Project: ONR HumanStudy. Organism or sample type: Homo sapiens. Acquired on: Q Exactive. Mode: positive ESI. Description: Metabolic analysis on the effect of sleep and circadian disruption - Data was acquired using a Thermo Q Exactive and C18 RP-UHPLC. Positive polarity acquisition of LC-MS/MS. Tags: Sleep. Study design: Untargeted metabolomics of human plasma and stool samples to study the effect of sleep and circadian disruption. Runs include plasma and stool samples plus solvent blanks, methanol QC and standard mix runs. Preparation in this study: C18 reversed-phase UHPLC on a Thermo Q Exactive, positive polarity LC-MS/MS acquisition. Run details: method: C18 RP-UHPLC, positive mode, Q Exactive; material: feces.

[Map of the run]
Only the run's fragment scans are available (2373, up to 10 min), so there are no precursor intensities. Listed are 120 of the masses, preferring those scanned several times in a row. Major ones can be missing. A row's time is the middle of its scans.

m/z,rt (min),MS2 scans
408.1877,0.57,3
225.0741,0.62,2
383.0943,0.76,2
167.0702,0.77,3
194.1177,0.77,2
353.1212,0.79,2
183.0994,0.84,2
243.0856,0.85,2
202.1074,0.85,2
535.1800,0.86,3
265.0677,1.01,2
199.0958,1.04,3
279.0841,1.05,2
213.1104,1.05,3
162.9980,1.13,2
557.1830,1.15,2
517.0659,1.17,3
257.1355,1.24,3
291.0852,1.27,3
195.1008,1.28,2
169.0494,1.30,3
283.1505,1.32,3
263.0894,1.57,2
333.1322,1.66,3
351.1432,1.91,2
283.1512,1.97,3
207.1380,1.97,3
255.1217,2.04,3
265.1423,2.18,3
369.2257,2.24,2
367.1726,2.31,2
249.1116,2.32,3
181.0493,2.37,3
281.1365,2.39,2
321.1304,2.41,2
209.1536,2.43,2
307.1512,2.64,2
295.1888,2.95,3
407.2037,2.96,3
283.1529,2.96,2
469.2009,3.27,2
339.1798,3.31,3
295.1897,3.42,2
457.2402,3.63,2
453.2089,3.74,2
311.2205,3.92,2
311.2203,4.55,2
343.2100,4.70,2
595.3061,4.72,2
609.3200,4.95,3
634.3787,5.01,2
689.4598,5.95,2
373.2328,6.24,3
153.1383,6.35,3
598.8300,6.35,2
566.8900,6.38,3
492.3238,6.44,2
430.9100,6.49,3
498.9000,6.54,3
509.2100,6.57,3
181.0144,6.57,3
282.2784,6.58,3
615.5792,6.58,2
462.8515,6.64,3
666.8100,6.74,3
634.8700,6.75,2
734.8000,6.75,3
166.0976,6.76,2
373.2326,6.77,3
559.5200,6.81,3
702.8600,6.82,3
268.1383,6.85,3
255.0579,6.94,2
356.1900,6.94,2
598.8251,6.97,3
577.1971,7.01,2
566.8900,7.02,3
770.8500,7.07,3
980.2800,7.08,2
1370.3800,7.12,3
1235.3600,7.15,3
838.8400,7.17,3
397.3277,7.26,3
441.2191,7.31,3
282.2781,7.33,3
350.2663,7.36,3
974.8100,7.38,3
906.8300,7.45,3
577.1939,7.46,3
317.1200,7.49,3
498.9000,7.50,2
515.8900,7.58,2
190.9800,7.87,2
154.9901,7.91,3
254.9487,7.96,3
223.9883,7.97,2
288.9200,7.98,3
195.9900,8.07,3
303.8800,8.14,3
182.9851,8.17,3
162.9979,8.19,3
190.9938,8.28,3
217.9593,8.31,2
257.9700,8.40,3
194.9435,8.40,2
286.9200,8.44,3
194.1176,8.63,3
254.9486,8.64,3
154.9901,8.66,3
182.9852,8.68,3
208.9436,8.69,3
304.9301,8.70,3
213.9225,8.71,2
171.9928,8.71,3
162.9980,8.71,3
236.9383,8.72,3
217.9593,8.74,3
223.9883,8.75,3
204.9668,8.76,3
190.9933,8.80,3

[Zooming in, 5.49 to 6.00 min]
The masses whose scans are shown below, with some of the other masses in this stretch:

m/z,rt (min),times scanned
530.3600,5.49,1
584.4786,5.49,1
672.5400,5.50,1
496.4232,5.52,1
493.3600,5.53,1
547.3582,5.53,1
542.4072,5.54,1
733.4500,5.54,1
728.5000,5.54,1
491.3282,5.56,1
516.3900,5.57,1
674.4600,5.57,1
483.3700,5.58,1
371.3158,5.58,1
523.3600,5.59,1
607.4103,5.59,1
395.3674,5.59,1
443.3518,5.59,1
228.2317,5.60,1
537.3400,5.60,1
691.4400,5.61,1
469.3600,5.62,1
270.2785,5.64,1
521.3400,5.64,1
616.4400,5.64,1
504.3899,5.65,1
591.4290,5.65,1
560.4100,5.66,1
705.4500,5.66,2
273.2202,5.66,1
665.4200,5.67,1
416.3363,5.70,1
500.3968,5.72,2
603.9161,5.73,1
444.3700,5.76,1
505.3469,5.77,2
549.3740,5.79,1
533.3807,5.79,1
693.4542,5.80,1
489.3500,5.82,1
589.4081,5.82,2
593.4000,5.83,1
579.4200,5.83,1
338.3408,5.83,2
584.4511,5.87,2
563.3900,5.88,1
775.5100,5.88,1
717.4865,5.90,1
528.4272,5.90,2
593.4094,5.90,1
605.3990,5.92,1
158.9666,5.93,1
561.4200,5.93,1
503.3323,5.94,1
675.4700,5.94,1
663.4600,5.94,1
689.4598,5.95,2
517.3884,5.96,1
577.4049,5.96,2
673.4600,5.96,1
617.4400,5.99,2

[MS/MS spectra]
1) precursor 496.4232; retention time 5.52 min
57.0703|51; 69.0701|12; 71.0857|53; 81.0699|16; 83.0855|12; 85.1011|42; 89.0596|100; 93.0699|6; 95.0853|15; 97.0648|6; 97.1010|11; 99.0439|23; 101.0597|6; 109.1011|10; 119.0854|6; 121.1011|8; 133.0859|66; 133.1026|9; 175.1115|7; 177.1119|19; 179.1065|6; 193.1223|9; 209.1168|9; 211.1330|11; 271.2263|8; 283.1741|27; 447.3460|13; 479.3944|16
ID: [M+NH4]+ of C26H54O7; a weak lead is 3,6,9,12,15,18-Hexaoxadotriacontan-1-ol, CCCCCCCCCCCCCCOCCOCCOCCOCCOCCOCCO or something close to it.
Assigned peaks:
- 57.0703: C4H9+
- 69.0701: C5H9+
- 71.0857: C5H11+
- 81.0699: C6H9+
- 83.0855: C6H11+
- 85.1011: C6H13+
- 93.0699: C7H9+
- 95.0853: C7H11+
- 97.0648: C6H9O+
- 97.1010: C7H13+
- 99.0439: C5H7O2+
- 101.0597: C5H9O2+
- 109.1011: C8H13+
- 119.0854: C9H11+
- 175.1115: C12H15O+
- 179.1065: C11H15O2+
- 193.1223: C12H17O2+
- 209.1168: C12H17O3+
- 211.1330: C12H19O3+
- 271.2263: C16H31O3+
- 283.1741: C12H27O7+
- 479.3944: C26H55O7+

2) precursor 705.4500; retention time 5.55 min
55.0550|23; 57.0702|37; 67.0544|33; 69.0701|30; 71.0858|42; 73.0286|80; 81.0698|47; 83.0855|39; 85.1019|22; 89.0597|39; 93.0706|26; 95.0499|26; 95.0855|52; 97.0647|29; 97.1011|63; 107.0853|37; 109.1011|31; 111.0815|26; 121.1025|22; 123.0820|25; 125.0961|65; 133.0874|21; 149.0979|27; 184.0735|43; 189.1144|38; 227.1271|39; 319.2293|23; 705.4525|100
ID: Small ions: 111.0815 C7H11O+, 109.1011 C8H13+, 107.0853 C8H11+, 97.1011 C7H13+, 95.0855 C7H11+, 93.0706 C7H9+, 89.0597 C4H9O2+, 85.1019 C6H13+, 83.0855 C6H11+, 81.0698 C6H9+, 73.0286 C3H5O2+, 71.0858 C5H11+, 69.0701 C5H9+, 67.0544 C5H7+, 57.0702 C4H9+, 55.0550 C4H7+.

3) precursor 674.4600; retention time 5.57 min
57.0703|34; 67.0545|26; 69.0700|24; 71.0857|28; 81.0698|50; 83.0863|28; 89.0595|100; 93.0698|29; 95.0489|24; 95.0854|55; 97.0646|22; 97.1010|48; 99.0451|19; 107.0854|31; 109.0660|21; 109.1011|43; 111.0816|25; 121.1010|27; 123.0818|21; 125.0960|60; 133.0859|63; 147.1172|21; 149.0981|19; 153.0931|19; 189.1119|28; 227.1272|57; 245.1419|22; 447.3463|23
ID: Ion formula probably C39H64NO8+. The call may need more than this one scan.
Assigned peaks:
- 57.0703: C4H9+
- 67.0545: C5H7+
- 69.0700: C5H9+
- 71.0857: C5H11+
- 81.0698: C6H9+
- 83.0863: C6H11+
- 93.0698: C7H9+
- 95.0489: C6H7O+
- 95.0854: C7H11+
- 97.0646: C6H9O+
- 97.1010: C7H13+
- 99.0451: C5H7O2+
- 107.0854: C8H11+
- 109.0660: C7H9O+
- 109.1011: C8H13+
- 111.0816: C7H11O+
- 147.1172: C11H15+
- 189.1119: C9H17O4+
- 227.1272: C12H19O4+
- 447.3463: C28H47O4+

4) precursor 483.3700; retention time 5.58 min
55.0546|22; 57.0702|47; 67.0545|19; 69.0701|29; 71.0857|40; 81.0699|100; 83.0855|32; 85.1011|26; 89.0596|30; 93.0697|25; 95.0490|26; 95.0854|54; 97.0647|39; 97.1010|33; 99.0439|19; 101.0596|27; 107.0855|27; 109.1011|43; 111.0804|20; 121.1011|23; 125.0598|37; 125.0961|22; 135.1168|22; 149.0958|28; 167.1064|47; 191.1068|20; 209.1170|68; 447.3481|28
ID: Ion formula probably C28H51O6+. This ion alone may not settle the call.
Assigned peaks:
- 55.0546: C4H7+
- 57.0702: C4H9+
- 67.0545: C5H7+
- 69.0701: C5H9+
- 71.0857: C5H11+
- 81.0699: C6H9+
- 83.0855: C6H11+
- 85.1011: C6H13+
- 93.0697: C7H9+
- 95.0490: C6H7O+
- 95.0854: C7H11+
- 97.0647: C6H9O+
- 97.1010: C7H13+
- 99.0439: C5H7O2+
- 101.0596: C5H9O2+
- 107.0855: C8H11+
- 109.1011: C8H13+
- 111.0804: C7H11O+
- 125.0598: C7H9O2+
- 135.1168: C10H15+
- 149.0958: C10H13O+
- 167.1064: C10H15O2+
- 191.1068: C12H15O2+
- 209.1170: C12H17O3+
- 447.3481: C28H47O4+

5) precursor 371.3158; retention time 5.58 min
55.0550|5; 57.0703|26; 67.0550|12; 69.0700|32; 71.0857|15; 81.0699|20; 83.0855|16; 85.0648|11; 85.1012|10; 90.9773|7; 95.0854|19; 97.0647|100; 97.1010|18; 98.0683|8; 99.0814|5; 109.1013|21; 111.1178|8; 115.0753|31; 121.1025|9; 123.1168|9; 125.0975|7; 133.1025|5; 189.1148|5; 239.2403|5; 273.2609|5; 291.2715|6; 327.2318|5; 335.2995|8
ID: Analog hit: FA 22:1 | [M+H]+ | delta +31.9898 | +O2. Likely C22H42O4, observed as [M+H]+. The link is tentative.
Assigned peaks:
- 55.0550: C4H7+
- 57.0703: C4H9+
- 67.0550: C5H7+
- 69.0700: C5H9+
- 71.0857: C5H11+
- 81.0699: C6H9+
- 83.0855: C6H11+
- 85.0648: C5H9O+
- 85.1012: C6H13+
- 95.0854: C7H11+
- 97.0647: C6H9O+
- 97.1010: C7H13+
- 99.0814: C6H11O+
- 109.1013: C8H13+
- 111.1178: C8H15+
- 115.0753: C6H11O2+
- 123.1168: C9H15+

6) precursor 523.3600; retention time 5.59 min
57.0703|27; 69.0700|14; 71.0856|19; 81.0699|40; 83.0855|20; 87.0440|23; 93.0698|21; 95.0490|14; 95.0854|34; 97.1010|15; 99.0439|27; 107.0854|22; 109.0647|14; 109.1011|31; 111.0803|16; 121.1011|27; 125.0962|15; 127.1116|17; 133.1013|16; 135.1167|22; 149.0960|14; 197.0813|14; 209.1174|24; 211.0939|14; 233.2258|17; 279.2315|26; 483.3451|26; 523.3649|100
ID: Elutes with scan 1, and the two masses fit one molecule, C26H54O7, as [M+NH4]+ there and [M+2Na-H]+ here. From this scan alone: Ranked ion formulas (unconfirmed): C30H51O7+ 0.24; C28H52NaO7+ 0.08. Small ions: 135.1167 C10H15+, 133.1013 C10H13+, 109.1011 C8H13+, 107.0854 C8H11+, 97.1010 C7H13+, 95.0854 C7H11+, 93.0698 C7H9+, 87.0440 C4H7O2+, 83.0855 C6H11+, 81.0699 C6H9+, 71.0856 C5H11+, 69.0700 C5H9+, 57.0703 C4H9+.

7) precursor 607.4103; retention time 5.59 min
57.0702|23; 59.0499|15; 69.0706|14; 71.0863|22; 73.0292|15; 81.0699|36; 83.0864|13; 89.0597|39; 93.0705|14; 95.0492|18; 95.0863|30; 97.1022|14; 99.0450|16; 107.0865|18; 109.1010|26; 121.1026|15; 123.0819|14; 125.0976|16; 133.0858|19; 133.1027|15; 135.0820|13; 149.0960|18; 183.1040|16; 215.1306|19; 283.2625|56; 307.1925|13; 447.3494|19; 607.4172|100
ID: Small ions: 109.1010 C8H13+, 107.0865 C8H11+, 99.0450 C5H7O2+, 97.1022 C7H13+, 95.0863 C7H11+, 93.0705 C7H9+, 89.0597 C4H9O2+, 83.0864 C6H11+, 81.0699 C6H9+, 73.0292 C3H5O2+, 71.0863 C5H11+, 69.0706 C5H9+, 59.0499 C3H7O+, 57.0702 C4H9+.

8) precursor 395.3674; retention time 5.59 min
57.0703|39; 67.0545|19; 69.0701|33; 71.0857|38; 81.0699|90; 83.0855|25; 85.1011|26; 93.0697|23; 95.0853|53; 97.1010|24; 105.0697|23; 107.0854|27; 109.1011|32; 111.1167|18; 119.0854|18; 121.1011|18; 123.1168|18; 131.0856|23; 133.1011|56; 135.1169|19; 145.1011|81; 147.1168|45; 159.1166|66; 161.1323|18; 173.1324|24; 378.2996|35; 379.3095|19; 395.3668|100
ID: C29H47+; most likely C29H50O2 as [M+H-2H2O]+. No structure assigned. Likely class: Steroids and steroid derivatives.
Assigned peaks:
- 57.0703: C4H9+
- 67.0545: C5H7+
- 69.0701: C5H9+
- 71.0857: C5H11+
- 81.0699: C6H9+
- 83.0855: C6H11+
- 85.1011: C6H13+
- 93.0697: C7H9+
- 95.0853: C7H11+
- 97.1010: C7H13+
- 105.0697: C8H9+
- 107.0854: C8H11+
- 109.1011: C8H13+
- 111.1167: C8H15+
- 119.0854: C9H11+
- 123.1168: C9H15+
- 131.0856: C10H11+
- 133.1011: C10H13+
- 135.1169: C10H15+
- 145.1011: C11H13+
- 147.1168: C11H15+
- 159.1166: C12H15+
- 161.1323: C12H17+
- 173.1324: C13H17+
- 395.3668: precursor

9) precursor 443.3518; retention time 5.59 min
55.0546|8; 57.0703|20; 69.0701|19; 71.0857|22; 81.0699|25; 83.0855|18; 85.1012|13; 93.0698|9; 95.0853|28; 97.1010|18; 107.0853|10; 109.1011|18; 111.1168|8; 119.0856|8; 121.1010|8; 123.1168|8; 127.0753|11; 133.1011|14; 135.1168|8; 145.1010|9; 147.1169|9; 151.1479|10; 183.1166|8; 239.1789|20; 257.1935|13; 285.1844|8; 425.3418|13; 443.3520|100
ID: Composition C29H47O3+; not identified further. A better scan would help confirm this.
Assigned peaks:
- 55.0546: C4H7+
- 57.0703: C4H9+
- 69.0701: C5H9+
- 71.0857: C5H11+
- 81.0699: C6H9+
- 83.0855: C6H11+
- 85.1012: C6H13+
- 93.0698: C7H9+
- 95.0853: C7H11+
- 97.1010: C7H13+
- 107.0853: C8H11+
- 109.1011: C8H13+
- 111.1168: C8H15+
- 119.0856: C9H11+
- 123.1168: C9H15+
- 127.0753: C7H11O2+
- 133.1011: C10H13+
- 135.1168: C10H15+
- 145.1010: C11H13+
- 147.1169: C11H15+
- 151.1479: C11H19+
- 183.1166: C14H15+
- 239.1789: C18H23+
- 285.1844: C19H25O2+
- 425.3418: C29H45O2+
- 443.3520: precursor

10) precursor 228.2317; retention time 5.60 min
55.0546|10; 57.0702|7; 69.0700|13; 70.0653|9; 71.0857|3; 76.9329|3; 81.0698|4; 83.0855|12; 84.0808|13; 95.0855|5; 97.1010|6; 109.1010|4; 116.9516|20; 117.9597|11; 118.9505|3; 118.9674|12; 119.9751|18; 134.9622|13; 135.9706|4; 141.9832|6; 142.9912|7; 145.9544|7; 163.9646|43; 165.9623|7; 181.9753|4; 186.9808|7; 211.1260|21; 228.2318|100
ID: C14H30NO+; most likely C14H29NO as [M+H]+. No structure assigned. Some main peaks are unassigned, so the spectrum may be mixed.

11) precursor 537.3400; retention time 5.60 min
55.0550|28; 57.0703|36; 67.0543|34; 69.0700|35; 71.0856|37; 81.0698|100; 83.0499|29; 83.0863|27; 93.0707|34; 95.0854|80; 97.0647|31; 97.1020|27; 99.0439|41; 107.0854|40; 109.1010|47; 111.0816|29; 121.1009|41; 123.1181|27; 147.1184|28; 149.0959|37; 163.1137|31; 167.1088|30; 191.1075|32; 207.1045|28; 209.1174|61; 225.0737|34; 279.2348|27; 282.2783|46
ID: Ion formula probably C28H50NaO8+.
Assigned peaks:
- 55.0550: C4H7+
- 57.0703: C4H9+
- 67.0543: C5H7+
- 69.0700: C5H9+
- 71.0856: C5H11+
- 81.0698: C6H9+
- 83.0499: C5H7O+
- 83.0863: C6H11+
- 93.0707: C7H9+
- 95.0854: C7H11+
- 97.0647: C6H9O+
- 97.1020: C7H13+
- 99.0439: C5H7O2+
- 107.0854: C8H11+
- 109.1010: C8H13+
- 111.0816: C7H11O+
- 123.1181: C9H15+
- 149.0959: C10H13O+
- 191.1075: C12H15O2+
- 209.1174: C12H17O3+

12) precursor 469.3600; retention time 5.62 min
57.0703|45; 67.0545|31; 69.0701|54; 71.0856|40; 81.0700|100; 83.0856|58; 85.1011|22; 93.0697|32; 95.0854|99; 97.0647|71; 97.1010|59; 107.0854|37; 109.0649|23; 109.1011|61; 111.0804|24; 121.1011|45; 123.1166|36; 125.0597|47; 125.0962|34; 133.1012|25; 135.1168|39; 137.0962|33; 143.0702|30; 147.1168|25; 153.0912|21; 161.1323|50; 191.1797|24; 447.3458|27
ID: Ranked ion formulas (unconfirmed): C26H49N2O5+ 0.28. Small ions: 161.1323 C12H17+, 147.1168 C11H15+, 135.1168 C10H15+, 133.1012 C10H13+, 123.1166 C9H15+, 109.1011 C8H13+, 107.0854 C8H11+, 97.1010 C7H13+, 95.0854 C7H11+, 93.0697 C7H9+, 85.1011 C6H13+, 83.0856 C6H11+, 81.0700 C6H9+, 71.0856 C5H11+, 69.0701 C5H9+, 67.0545 C5H7+, 57.0703 C4H9+.

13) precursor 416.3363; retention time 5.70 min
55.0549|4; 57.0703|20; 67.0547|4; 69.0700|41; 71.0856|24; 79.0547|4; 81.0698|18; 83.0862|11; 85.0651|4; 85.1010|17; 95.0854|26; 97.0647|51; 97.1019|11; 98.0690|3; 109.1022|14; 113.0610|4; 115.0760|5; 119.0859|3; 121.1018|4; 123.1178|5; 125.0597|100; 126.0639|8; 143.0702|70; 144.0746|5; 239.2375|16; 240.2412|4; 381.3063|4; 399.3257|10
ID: C23H46NO5+; most likely C23H42O5 as [M+NH4]+. No structure assigned.
Assigned peaks:
- 57.0703: C4H9+
- 69.0700: C5H9+
- 71.0856: C5H11+
- 79.0547: C6H7+
- 81.0698: C6H9+
- 83.0862: C6H11+
- 85.1010: C6H13+
- 95.0854: C7H11+
- 97.0647: C6H9O+
- 97.1019: C7H13+
- 109.1022: C8H13+
- 115.0760: C6H11O2+
- 123.1178: C9H15+
- 125.0597: C7H9O2+
- 143.0702: C7H11O3+
- 239.2375: C16H31O+

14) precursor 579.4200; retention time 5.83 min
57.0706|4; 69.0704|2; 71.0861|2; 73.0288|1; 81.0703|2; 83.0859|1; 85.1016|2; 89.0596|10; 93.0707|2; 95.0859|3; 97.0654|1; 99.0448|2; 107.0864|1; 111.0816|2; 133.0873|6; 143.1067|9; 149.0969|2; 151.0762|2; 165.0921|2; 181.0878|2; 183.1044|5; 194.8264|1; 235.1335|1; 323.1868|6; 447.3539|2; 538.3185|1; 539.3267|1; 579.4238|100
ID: Small ions: 149.0969 C10H13O+, 111.0816 C7H11O+, 107.0864 C8H11+, 95.0859 C7H11+, 93.0707 C7H9+, 89.0596 C4H9O2+, 85.1016 C6H13+, 83.0859 C6H11+, 81.0703 C6H9+, 73.0288 C3H5O2+, 71.0861 C5H11+, 69.0704 C5H9+, 57.0706 C4H9+.

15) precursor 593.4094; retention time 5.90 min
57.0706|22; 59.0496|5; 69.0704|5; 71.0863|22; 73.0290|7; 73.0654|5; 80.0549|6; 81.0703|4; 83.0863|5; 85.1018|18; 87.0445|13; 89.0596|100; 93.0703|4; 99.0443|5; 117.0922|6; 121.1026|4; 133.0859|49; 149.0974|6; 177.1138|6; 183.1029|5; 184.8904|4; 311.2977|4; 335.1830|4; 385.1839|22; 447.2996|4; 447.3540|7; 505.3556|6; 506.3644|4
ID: Small ions: 117.0922 C6H13O2+, 89.0596 C4H9O2+, 87.0445 C4H7O2+, 85.1018 C6H13+, 73.0290 C3H5O2+, 71.0863 C5H11+, 57.0706 C4H9+.

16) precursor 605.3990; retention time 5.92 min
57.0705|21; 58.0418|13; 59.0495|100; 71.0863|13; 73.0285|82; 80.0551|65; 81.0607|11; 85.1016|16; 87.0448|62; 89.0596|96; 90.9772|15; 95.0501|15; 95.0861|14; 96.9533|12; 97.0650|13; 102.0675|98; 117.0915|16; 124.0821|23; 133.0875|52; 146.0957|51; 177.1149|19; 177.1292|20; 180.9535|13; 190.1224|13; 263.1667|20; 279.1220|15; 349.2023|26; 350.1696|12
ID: Small ions: 95.0861 C7H11+, 95.0501 C6H7O+, 89.0596 C4H9O2+, 87.0448 C4H7O2+, 85.1016 C6H13+, 73.0285 C3H5O2+, 71.0863 C5H11+, 59.0495 C3H7O+, 57.0705 C4H9+.

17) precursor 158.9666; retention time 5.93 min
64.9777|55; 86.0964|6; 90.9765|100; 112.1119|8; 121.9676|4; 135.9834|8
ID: Ranked ion formulas (unconfirmed): C5H4O2PS+ 0.08.

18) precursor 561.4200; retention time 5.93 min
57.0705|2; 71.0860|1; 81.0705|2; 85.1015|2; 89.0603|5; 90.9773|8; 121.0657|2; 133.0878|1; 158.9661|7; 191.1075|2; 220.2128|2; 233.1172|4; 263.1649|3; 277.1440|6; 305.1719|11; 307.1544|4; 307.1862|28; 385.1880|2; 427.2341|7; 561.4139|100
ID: Small ions: 121.0657 C8H9O+, 89.0603 C4H9O2+, 85.1015 C6H13+, 81.0705 C6H9+, 57.0705 C4H9+.

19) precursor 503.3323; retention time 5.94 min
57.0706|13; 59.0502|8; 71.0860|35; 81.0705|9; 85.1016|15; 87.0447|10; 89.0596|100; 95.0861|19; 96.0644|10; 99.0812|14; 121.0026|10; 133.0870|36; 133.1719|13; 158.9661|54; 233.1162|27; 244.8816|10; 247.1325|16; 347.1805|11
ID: Ion formula probably C28H48NaO6+. This ion alone may not settle the call.
Assigned peaks:
- 57.0706: C4H9+
- 59.0502: C3H7O+
- 71.0860: C5H11+
- 81.0705: C6H9+
- 85.1016: C6H13+
- 87.0447: C4H7O2+
- 95.0861: C7H11+
- 99.0812: C6H11O+
- 347.1805: C18H28NaO5+

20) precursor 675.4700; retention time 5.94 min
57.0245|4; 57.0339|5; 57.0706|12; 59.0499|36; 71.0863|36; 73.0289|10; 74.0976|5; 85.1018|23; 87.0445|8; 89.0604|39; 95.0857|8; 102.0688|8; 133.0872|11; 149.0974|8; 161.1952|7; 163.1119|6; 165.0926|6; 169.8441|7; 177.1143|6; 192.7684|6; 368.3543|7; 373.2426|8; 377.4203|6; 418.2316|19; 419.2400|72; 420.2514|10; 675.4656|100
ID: Small ions: 95.0857 C7H11+, 89.0604 C4H9O2+, 87.0445 C4H7O2+, 85.1018 C6H13+, 74.0976 C4H12N+, 73.0289 C3H5O2+, 71.0863 C5H11+, 59.0499 C3H7O+, 57.0706 C4H9+, 57.0339 C3H5O+.

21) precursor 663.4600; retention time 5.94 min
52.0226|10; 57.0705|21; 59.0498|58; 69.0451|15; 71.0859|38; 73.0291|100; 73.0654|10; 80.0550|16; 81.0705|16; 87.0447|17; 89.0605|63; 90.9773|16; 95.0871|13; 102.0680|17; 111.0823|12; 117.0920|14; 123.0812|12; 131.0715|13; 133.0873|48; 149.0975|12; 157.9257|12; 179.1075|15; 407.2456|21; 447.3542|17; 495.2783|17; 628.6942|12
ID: Small ions: 117.0920 C6H13O2+, 89.0605 C4H9O2+, 87.0447 C4H7O2+, 81.0705 C6H9+, 73.0291 C3H5O2+, 71.0859 C5H11+, 69.0451 C3H5N2+, 59.0498 C3H7O+, 57.0705 C4H9+.

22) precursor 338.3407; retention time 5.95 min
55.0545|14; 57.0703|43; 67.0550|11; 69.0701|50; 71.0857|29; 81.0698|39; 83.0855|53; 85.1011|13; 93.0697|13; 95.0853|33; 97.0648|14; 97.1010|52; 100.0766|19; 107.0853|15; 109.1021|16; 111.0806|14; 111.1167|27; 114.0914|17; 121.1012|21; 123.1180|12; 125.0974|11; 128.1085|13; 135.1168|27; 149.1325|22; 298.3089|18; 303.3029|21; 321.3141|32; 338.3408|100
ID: C22H44NO+; most likely C22H43NO as [M+H]+. No structure assigned. Likely class: Fatty Acyls.
Assigned peaks:
- 55.0545: C4H7+
- 57.0703: C4H9+
- 67.0550: C5H7+
- 69.0701: C5H9+
- 71.0857: C5H11+
- 81.0698: C6H9+
- 83.0855: C6H11+
- 85.1011: C6H13+
- 93.0697: C7H9+
- 95.0853: C7H11+
- 97.0648: C6H9O+
- 97.1010: C7H13+
- 100.0766: C5H10NO+
- 107.0853: C8H11+
- 109.1021: C8H13+
- 111.0806: C7H11O+
- 111.1167: C8H15+
- 114.0914: C6H12NO+
- 123.1180: C9H15+
- 135.1168: C10H15+
- 149.1325: C11H17+
- 298.3089: C19H40NO+
- 303.3029: C22H39+
- 321.3141: C22H41O+
- 338.3408: precursor

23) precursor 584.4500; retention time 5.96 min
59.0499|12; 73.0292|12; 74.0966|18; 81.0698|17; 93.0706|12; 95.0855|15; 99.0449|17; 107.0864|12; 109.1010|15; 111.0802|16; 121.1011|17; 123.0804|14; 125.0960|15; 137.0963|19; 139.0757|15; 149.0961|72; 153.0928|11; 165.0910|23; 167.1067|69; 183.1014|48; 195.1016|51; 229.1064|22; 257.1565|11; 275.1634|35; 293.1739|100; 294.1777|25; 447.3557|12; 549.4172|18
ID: Ion formula probably C33H62NO7+.
Assigned peaks:
- 59.0499: C3H7O+
- 73.0292: C3H5O2+
- 74.0966: C4H12N+
- 81.0698: C6H9+
- 93.0706: C7H9+
- 95.0855: C7H11+
- 99.0449: C5H7O2+
- 107.0864: C8H11+
- 109.1010: C8H13+
- 111.0802: C7H11O+
- 137.0963: C9H13O+
- 139.0757: C8H11O2+
- 149.0961: C10H13O+
- 165.0910: C10H13O2+
- 167.1067: C10H15O2+
- 183.1014: C10H15O3+
- 195.1016: C11H15O3+
- 229.1064: C11H17O5+
- 275.1634: C17H23O3+
- 293.1739: C17H25O4+
- 549.4172: C33H57O6+

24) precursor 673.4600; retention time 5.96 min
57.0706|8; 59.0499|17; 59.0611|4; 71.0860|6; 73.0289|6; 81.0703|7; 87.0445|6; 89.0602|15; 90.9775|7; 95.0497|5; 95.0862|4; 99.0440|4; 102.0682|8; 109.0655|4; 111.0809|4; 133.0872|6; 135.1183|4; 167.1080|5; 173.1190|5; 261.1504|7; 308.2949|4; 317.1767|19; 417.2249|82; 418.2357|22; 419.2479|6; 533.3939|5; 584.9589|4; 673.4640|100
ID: Small ions: 95.0862 C7H11+, 89.0602 C4H9O2+, 87.0445 C4H7O2+, 81.0703 C6H9+, 73.0289 C3H5O2+, 71.0860 C5H11+, 59.0611 C2H7N2+, 59.0499 C3H7O+, 57.0706 C4H9+.

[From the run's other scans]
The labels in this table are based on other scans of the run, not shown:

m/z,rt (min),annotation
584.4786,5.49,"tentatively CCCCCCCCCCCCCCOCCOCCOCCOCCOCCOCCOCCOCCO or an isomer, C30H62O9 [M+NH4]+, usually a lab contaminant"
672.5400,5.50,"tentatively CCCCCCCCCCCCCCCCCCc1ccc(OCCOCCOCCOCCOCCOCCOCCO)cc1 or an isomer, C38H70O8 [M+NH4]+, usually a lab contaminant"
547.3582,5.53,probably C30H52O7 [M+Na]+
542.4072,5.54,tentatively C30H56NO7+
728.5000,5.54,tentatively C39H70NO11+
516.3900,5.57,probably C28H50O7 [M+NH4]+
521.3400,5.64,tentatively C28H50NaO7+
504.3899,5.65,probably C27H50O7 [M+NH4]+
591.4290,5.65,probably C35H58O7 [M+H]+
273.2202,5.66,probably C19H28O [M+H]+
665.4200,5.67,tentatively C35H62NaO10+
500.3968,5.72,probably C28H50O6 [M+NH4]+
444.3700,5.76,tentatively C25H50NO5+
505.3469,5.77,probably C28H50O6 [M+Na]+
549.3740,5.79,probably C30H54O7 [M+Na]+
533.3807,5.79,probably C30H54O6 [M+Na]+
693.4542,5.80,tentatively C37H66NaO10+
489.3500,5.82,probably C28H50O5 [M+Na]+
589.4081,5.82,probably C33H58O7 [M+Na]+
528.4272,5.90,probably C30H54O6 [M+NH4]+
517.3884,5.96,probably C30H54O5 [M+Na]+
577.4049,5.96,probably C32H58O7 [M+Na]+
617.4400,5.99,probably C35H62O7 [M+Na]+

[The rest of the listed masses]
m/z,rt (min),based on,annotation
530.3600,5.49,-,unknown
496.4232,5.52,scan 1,"tentatively 3,6,9,12,15,18-Hexaoxadotriacontan-1-ol or an isomer, C26H54O7 [M+NH4]+, usually a lab contaminant"
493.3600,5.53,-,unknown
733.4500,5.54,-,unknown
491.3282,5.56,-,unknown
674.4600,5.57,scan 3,tentatively C39H64NO8+
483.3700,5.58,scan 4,tentatively C28H51O6+
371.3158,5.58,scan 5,probably C22H42O4 [M+H]+
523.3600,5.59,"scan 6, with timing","probably [M+2Na-H]+ of the molecule that gives 496.4232 (tentatively 3,6,9,12,15,18-Hexaoxadotriacontan-1-ol or an isomer), usually a lab contaminant"
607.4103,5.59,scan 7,unknown
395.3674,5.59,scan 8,probably C29H50O2 [M+H-2H2O]+
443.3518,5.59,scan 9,probably C29H47O3+
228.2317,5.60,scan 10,probably C14H29NO [M+H]+ (the spectrum may be mixed)
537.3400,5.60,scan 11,tentatively C28H50NaO8+
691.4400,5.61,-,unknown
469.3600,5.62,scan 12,unknown
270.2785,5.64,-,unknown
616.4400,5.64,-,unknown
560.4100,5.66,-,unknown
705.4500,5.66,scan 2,unknown
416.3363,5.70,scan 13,probably C23H42O5 [M+NH4]+
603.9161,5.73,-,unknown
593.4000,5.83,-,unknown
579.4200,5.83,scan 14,unknown
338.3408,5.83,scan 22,probably C22H43NO [M+H]+
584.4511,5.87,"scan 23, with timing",probably [M+NH4]+ of the molecule that gives 589.4081 (C33H58O7)
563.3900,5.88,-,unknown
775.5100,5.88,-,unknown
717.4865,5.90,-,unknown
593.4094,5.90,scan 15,unknown
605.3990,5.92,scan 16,unknown
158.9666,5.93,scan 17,unknown
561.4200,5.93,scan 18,unknown
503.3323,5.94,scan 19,tentatively C28H48NaO6+
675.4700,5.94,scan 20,unknown
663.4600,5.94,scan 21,unknown
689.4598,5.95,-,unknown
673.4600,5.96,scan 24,unknown

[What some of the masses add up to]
- At 5.52 min, 2 masses probably come from one molecule, tentatively 3,6,9,12,15,18-Hexaoxadotriacontan-1-ol or an isomer (C26H54O7), usually a lab contaminant: 496.4232 [M+NH4]+ and 523.3600 [M+2Na-H]+.
- At 5.82 min, 2 masses probably come from one molecule, C33H58O7: 589.4081 [M+Na]+ and 584.4511 [M+NH4]+.